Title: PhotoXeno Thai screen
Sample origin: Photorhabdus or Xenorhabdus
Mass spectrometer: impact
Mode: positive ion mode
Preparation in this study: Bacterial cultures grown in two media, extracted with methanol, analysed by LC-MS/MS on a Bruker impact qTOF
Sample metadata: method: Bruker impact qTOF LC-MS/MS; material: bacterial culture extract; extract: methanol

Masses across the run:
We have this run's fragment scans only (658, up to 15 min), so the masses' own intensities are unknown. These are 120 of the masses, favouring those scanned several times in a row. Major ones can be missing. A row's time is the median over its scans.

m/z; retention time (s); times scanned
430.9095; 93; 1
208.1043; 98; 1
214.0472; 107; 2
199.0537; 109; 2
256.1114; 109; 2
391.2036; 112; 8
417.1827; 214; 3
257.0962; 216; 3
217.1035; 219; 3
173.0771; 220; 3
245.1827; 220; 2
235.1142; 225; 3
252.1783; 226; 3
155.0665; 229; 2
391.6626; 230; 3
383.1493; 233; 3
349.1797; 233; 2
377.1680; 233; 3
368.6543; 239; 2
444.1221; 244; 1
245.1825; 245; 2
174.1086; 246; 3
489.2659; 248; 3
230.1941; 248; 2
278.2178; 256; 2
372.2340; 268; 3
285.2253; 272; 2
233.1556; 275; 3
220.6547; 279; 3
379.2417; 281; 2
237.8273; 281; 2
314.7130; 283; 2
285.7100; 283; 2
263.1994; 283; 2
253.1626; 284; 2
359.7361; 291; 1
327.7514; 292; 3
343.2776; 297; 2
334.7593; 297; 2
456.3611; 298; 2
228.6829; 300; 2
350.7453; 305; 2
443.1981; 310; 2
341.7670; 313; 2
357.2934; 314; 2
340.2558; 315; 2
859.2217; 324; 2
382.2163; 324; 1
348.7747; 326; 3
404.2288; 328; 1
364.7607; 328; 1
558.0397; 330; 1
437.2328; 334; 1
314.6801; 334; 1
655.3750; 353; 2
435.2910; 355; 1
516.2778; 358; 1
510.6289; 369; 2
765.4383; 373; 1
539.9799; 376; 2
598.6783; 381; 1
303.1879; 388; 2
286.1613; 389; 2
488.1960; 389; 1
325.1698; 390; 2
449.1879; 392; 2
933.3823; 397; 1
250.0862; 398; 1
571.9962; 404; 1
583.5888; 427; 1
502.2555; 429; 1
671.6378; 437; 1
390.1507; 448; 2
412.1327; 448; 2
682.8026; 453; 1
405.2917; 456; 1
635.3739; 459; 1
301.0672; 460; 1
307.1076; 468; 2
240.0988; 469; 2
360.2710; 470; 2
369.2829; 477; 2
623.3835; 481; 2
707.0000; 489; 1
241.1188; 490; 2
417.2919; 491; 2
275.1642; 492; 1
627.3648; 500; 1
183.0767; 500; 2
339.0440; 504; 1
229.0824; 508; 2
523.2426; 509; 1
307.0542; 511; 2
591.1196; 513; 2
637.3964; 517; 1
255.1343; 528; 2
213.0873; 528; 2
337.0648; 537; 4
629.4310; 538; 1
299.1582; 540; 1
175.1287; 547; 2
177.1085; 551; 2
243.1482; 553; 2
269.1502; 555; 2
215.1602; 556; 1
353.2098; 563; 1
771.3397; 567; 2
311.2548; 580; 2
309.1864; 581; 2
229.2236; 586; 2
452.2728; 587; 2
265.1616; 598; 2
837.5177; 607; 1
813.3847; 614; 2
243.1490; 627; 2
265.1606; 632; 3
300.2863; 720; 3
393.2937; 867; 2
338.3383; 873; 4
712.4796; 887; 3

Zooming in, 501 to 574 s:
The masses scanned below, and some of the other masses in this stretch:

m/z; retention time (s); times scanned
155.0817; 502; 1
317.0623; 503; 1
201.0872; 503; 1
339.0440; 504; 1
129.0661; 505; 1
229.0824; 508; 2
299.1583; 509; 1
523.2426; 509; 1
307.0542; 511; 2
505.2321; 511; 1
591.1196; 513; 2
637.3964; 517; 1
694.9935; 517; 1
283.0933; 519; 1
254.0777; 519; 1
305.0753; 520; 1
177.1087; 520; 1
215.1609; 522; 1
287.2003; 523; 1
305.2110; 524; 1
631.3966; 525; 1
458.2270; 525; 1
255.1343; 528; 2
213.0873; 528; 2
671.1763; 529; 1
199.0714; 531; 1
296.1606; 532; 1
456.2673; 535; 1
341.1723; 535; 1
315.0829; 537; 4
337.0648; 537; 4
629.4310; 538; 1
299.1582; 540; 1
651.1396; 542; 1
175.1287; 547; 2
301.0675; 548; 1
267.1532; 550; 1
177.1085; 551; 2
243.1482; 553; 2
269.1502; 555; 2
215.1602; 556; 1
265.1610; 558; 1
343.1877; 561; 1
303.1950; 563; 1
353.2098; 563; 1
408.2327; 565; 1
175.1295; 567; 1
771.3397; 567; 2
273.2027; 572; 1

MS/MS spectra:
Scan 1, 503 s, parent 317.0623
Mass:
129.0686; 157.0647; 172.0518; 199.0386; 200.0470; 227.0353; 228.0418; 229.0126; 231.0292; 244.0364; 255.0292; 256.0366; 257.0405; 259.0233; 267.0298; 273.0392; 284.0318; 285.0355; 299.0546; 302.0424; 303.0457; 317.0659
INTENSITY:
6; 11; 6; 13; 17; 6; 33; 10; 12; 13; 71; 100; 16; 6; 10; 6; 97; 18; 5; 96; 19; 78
Ion formula C16H13O7+; adduct and structure open.
Peaks:
  m/z 317.0659 precursor
  m/z 299.0546 C16H11O6+ (H2O lost)
  m/z 273.0392 C14H9O6+ (C2H4O lost)
  m/z 259.0233 C13H7O6+ (C3H6O lost)
  m/z 231.0292 C12H7O5+ (C4H6O2 lost)
  m/z 199.0386 C12H7O3+
  m/z 157.0647 C11H9O+
  m/z 129.0686 C10H9+

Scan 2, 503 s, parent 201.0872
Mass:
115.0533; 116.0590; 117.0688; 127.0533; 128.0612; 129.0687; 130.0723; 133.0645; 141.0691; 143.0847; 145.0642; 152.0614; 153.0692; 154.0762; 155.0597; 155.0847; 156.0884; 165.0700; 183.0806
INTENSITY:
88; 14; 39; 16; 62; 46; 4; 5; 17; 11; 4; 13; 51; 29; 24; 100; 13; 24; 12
Ion formula probably C13H13O2+. A better scan would help confirm this.
Peaks:
  m/z 183.0806 C13H11O+ (H2O lost)
  m/z 165.0700 C13H9+ (2 H2O lost)
  m/z 155.0847 C12H11+ (CH2O2 lost)
  m/z 153.0692 C12H9+ (CH4O2 lost)
  m/z 145.0642 C10H9O+ (C3H4O lost)
  m/z 143.0847 C11H11+ (C2H2O2 lost)
  m/z 141.0691 C11H9+ (C2H4O2 lost)
  m/z 133.0645 C9H9O+ (C4H4O lost)
  m/z 129.0687 C10H9+ (C3H4O2 lost)
  m/z 127.0533 C10H7+ (C3H6O2 lost)
  m/z 117.0688 C9H9+ (C4H4O2 lost)
  m/z 115.0533 C9H7+ (C4H6O2 lost)

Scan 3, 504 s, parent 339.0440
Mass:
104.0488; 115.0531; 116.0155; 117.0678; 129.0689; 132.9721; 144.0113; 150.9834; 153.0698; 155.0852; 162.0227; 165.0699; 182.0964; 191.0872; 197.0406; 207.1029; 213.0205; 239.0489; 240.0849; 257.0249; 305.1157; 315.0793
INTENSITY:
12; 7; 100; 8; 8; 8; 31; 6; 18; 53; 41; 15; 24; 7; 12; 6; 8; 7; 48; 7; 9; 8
Ion formula C16H12NaO7+; adduct and structure open. This ion alone may not settle the call. Some main peaks are unassigned, so the spectrum may be mixed.

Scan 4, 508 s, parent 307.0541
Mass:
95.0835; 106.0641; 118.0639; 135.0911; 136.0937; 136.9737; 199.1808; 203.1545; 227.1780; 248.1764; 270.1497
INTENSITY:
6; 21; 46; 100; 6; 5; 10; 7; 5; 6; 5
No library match. Tentative formulas, best first: C13H11N2O7+ 0.44.

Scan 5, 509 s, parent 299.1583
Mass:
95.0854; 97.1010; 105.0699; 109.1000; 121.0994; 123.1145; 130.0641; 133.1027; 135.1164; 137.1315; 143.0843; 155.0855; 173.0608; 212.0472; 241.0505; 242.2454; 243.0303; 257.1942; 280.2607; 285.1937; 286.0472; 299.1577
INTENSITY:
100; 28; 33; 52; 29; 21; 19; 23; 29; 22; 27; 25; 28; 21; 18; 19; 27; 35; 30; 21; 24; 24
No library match. No formula scored well. Small ions: 97.1010 C7H13+.

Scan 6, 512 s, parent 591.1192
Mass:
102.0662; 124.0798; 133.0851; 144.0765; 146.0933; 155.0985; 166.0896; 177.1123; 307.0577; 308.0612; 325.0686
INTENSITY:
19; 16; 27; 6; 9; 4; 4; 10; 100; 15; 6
Ion formula C32H24NaO10+; adduct and structure open.

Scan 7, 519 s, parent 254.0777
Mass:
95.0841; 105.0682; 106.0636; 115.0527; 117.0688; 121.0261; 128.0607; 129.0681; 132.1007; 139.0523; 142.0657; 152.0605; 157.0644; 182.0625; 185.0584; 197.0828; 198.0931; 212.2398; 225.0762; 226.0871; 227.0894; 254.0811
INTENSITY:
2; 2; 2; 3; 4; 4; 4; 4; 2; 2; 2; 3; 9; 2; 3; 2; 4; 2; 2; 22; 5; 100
Reads as calcium adduct ion (CaC9H19O4Na+).

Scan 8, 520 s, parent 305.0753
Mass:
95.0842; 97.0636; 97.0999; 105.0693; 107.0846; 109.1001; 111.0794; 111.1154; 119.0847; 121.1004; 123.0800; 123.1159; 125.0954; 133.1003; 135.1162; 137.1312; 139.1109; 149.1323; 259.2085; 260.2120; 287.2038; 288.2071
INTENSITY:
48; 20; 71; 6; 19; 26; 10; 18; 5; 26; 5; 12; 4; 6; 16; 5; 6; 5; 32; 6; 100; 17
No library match. No formula scored well. Small ions: 149.1323 C11H17+, 111.1154 C8H15+, 97.0999 C7H13+.

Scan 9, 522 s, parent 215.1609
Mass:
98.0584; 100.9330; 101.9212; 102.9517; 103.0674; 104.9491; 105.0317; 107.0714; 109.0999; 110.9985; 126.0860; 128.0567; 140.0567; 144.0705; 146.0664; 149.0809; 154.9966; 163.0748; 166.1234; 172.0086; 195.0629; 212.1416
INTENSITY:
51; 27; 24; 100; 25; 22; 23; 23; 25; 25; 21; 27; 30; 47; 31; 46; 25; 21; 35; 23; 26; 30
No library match. No formula scored well.

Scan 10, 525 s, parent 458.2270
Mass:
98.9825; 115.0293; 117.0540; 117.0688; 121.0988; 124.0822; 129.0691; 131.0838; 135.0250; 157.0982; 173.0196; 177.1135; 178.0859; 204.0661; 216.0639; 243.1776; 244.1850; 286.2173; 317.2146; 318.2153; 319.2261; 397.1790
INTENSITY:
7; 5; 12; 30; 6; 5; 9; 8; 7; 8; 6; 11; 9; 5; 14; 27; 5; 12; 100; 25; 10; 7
Ion formula probably C22H37NO7P+.

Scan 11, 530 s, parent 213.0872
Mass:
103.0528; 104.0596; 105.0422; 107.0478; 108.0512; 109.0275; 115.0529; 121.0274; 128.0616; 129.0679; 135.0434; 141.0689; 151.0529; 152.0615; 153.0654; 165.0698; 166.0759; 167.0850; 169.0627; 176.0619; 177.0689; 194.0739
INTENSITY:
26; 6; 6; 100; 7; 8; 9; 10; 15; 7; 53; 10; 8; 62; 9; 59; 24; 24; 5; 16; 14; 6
Ion formula C14H13O2+; adduct and structure open.
Peaks:
  m/z 177.0689 C14H9+ (2 H2O lost)
  m/z 169.0627 C12H9O+ (C2H4O lost)
  m/z 167.0850 C13H11+ (CH2O2 lost)
  m/z 165.0698 C13H9+ (CH4O2 lost)
  m/z 151.0529 C12H7+ (C2H6O2 lost)
  m/z 141.0689 C11H9+ (C3H4O2 lost)
  m/z 135.0434 C8H7O2+ (C6H6 lost)
  m/z 121.0274 C7H5O2+ (C7H8 lost)
  m/z 115.0529 C9H7+ (C5H6O2 lost)
  m/z 109.0275 C6H5O2+
  m/z 107.0478 C7H7O+
  m/z 103.0528 C8H7+

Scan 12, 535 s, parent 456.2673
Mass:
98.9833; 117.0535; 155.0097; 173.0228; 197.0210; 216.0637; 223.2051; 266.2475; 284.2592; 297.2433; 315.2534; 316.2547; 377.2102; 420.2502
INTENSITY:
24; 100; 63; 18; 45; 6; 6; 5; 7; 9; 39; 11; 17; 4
Ion formula C20H43NO8P+; adduct and structure open.
Peaks:
  m/z 420.2502 C20H39NO6P+ (2 H2O lost)
  m/z 377.2102 C18H34O6P+
  m/z 315.2534 C18H35O4+
  m/z 297.2433 C18H33O3+
  m/z 284.2592 C17H34NO2+
  m/z 266.2475 C17H32NO+
  m/z 223.2051 C15H27O+
  m/z 155.0097 C3H8O5P+
  m/z 117.0535 C5H9O3+
  m/z 98.9833 H4O4P+

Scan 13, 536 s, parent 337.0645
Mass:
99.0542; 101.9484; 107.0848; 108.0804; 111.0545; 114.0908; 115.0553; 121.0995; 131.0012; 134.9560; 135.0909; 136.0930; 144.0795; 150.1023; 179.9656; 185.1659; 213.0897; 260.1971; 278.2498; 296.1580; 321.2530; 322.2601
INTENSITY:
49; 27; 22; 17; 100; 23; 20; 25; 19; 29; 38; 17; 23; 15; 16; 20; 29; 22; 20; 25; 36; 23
Ion formula probably C17H14NaO6+. This ion alone may not settle the call. Some main peaks are unassigned, so the spectrum may be mixed.

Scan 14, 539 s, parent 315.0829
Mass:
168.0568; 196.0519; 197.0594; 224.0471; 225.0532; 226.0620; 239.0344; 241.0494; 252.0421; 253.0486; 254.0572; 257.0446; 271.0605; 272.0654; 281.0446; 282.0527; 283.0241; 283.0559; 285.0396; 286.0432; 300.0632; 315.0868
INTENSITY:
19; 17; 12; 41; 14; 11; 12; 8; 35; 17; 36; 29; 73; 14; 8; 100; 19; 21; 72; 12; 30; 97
Ion C17H15O6+, likely [M+H]+ of C17H14O6; structure open.
Peaks:
  m/z 315.0868 precursor
  m/z 285.0396 C15H9O6+ (C2H6 lost)
  m/z 281.0446 C16H9O5+
  m/z 271.0605 C15H11O5+ (C2H4O lost)
  m/z 257.0446 C14H9O5+ (C3H6O lost)
  m/z 253.0486 C15H9O4+ (C2H6O2 lost)
  m/z 241.0494 C14H9O4+ (C3H6O2 lost)
  m/z 197.0594 C13H9O2+

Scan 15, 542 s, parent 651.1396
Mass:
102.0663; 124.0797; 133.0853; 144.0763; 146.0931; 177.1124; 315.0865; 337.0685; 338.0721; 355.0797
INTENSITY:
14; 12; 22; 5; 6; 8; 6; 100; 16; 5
Elutes with scan 14, and the two masses fit one molecule, C17H14O6, as [M+H]+ there and [2M+Na]+ here. So this ion is probably C34H28NaO12+.
Peaks:
  m/z 315.0865 C17H15O6+
  m/z 133.0853 C6H13O3+

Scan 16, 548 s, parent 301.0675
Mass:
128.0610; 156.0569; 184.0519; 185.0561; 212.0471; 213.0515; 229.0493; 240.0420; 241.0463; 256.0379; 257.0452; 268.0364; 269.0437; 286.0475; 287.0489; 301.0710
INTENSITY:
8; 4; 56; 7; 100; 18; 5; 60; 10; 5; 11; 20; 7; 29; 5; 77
Ion formula C16H13O6+; adduct and structure open.
Peaks:
  m/z 301.0710 precursor
  m/z 269.0437 C15H9O5+ (CH4O lost)
  m/z 257.0452 C14H9O5+ (C2H4O lost)
  m/z 229.0493 C13H9O4+ (C3H4O2 lost)

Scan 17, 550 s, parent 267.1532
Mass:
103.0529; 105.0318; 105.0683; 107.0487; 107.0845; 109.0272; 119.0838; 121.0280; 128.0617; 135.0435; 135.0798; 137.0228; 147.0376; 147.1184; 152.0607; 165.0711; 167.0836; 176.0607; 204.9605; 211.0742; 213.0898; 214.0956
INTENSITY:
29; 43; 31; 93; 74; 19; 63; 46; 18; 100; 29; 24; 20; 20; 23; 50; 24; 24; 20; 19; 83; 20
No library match. No formula scored well.

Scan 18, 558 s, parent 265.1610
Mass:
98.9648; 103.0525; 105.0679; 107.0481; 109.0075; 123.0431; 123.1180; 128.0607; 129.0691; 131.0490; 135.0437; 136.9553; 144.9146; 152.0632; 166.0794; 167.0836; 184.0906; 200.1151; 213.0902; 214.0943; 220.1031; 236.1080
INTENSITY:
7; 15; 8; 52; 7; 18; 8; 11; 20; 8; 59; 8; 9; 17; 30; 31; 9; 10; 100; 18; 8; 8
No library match. No formula scored well. Small ions: 123.1180 C9H15+.

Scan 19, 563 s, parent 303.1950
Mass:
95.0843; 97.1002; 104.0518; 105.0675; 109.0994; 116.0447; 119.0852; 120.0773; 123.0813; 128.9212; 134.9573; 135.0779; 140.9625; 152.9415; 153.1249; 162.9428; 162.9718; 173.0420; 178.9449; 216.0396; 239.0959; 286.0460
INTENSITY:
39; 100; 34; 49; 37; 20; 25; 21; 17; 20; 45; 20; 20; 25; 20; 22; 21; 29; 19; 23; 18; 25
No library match. No formula scored well. Small ions: 123.0813 C8H11O+, 97.1002 C7H13+.

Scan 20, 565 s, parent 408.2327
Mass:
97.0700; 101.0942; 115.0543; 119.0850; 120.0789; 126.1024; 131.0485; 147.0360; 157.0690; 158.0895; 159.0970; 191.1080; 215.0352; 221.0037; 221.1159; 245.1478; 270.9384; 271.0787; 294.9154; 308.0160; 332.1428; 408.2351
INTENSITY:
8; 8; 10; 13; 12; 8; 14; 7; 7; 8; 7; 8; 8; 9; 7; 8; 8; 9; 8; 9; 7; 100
Ion C20H35NNaO6+, likely [M+Na]+ of C20H35NO6; structure open. This ion alone may not settle the call.
Peaks:
  m/z 408.2351 precursor
  m/z 245.1478 C14H22NaO2+
  m/z 131.0485 C9H7O+
  m/z 119.0850 C9H11+
  m/z 115.0543 C9H7+
  m/z 101.0942 C6H13O+

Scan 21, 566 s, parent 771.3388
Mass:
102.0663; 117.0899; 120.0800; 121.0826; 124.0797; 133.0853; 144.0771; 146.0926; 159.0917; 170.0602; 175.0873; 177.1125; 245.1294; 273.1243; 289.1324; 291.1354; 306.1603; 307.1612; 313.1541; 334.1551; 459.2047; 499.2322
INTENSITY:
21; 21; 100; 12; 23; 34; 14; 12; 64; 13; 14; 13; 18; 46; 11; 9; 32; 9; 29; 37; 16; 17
Ion C44H47N6O7+, likely [M+H]+ of C44H46N6O7; structure open.
Ranked candidates for C44H46N6O7 [M+H]+:
  0.13 CC(=O)NC1C(=O)NC(Cc2ccccc2)C(=O)NC(Cc2c[nH]c3ccccc23)C(=O)NC(Cc2ccccc2)C(=O)NC(Cc2ccccc2)C(=O)OC1C (in silico)
  0.87 other
Peaks:
  m/z 306.1603 C19H20N3O+
  m/z 289.1324 C19H17N2O+
  m/z 175.0873 C10H11N2O+
  m/z 170.0602 C11H8NO+
  m/z 159.0917 C10H11N2+
  m/z 146.0926 C5H12N3O2+
  m/z 120.0800 C8H10N+
  m/z 117.0899 C6H13O2+
  m/z 102.0663 C3H8N3O+

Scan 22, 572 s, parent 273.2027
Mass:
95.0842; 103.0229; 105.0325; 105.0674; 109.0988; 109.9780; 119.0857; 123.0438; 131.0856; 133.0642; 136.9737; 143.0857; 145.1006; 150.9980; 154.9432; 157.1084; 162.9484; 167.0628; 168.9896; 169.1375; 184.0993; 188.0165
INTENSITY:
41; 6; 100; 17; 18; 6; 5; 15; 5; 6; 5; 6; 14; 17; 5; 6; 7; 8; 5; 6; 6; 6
Ion formula probably C15H29O4+. A better scan would help confirm this.
Peaks:
  m/z 145.1006 C11H13+
  m/z 143.0857 C11H11+
  m/z 133.0642 C9H9O+
  m/z 131.0856 C10H11+
  m/z 123.0438 C7H7O2+
  m/z 119.0857 C9H11+
  m/z 109.0988 C8H13+
  m/z 105.0674 C8H9+
  m/z 105.0325 C7H5O+
  m/z 95.0842 C7H11+

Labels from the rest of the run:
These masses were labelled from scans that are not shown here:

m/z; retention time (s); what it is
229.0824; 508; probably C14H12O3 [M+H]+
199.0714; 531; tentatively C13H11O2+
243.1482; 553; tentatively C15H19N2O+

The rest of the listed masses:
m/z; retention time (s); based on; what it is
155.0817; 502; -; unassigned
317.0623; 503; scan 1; C16H13O7+
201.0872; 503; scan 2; tentatively C13H13O2+
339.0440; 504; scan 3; probably C16H12NaO7+ (the spectrum may be mixed)
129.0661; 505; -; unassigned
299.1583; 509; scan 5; unassigned
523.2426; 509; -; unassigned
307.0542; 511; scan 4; unassigned
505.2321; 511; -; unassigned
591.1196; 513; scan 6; C32H24NaO10+
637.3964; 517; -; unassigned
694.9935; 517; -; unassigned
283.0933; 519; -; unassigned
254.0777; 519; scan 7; probably a calcium adduct ion
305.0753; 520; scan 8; unassigned
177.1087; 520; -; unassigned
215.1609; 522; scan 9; unassigned
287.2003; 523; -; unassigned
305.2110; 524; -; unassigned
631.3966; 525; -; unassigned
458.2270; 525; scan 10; tentatively C22H37NO7P+
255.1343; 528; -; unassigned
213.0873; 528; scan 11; C14H13O2+
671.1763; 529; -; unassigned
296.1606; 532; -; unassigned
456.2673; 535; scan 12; C20H43NO8P+
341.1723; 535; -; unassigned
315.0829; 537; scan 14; probably C17H14O6 [M+H]+
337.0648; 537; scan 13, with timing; probably [M+Na]+ of the molecule that gives 315.0829 (C17H14O6)
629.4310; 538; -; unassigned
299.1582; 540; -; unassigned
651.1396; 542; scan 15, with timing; probably [2M+Na]+ of the molecule that gives 315.0829 (C17H14O6)
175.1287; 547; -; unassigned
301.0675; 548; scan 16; C16H13O6+
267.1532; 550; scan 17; unassigned
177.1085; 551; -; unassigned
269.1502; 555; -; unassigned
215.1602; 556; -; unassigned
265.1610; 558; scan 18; unassigned
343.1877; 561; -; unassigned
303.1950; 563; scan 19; unassigned
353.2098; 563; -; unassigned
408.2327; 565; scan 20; probably C20H35NO6 [M+Na]+
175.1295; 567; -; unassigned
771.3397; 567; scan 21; probably C44H46N6O7 [M+H]+
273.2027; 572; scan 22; tentatively C15H29O4+

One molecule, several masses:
- At 537 s, 3 masses probably come from one molecule, C17H14O6: 315.0829 [M+H]+, 337.0648 [M+Na]+ and 651.1396 [2M+Na]+.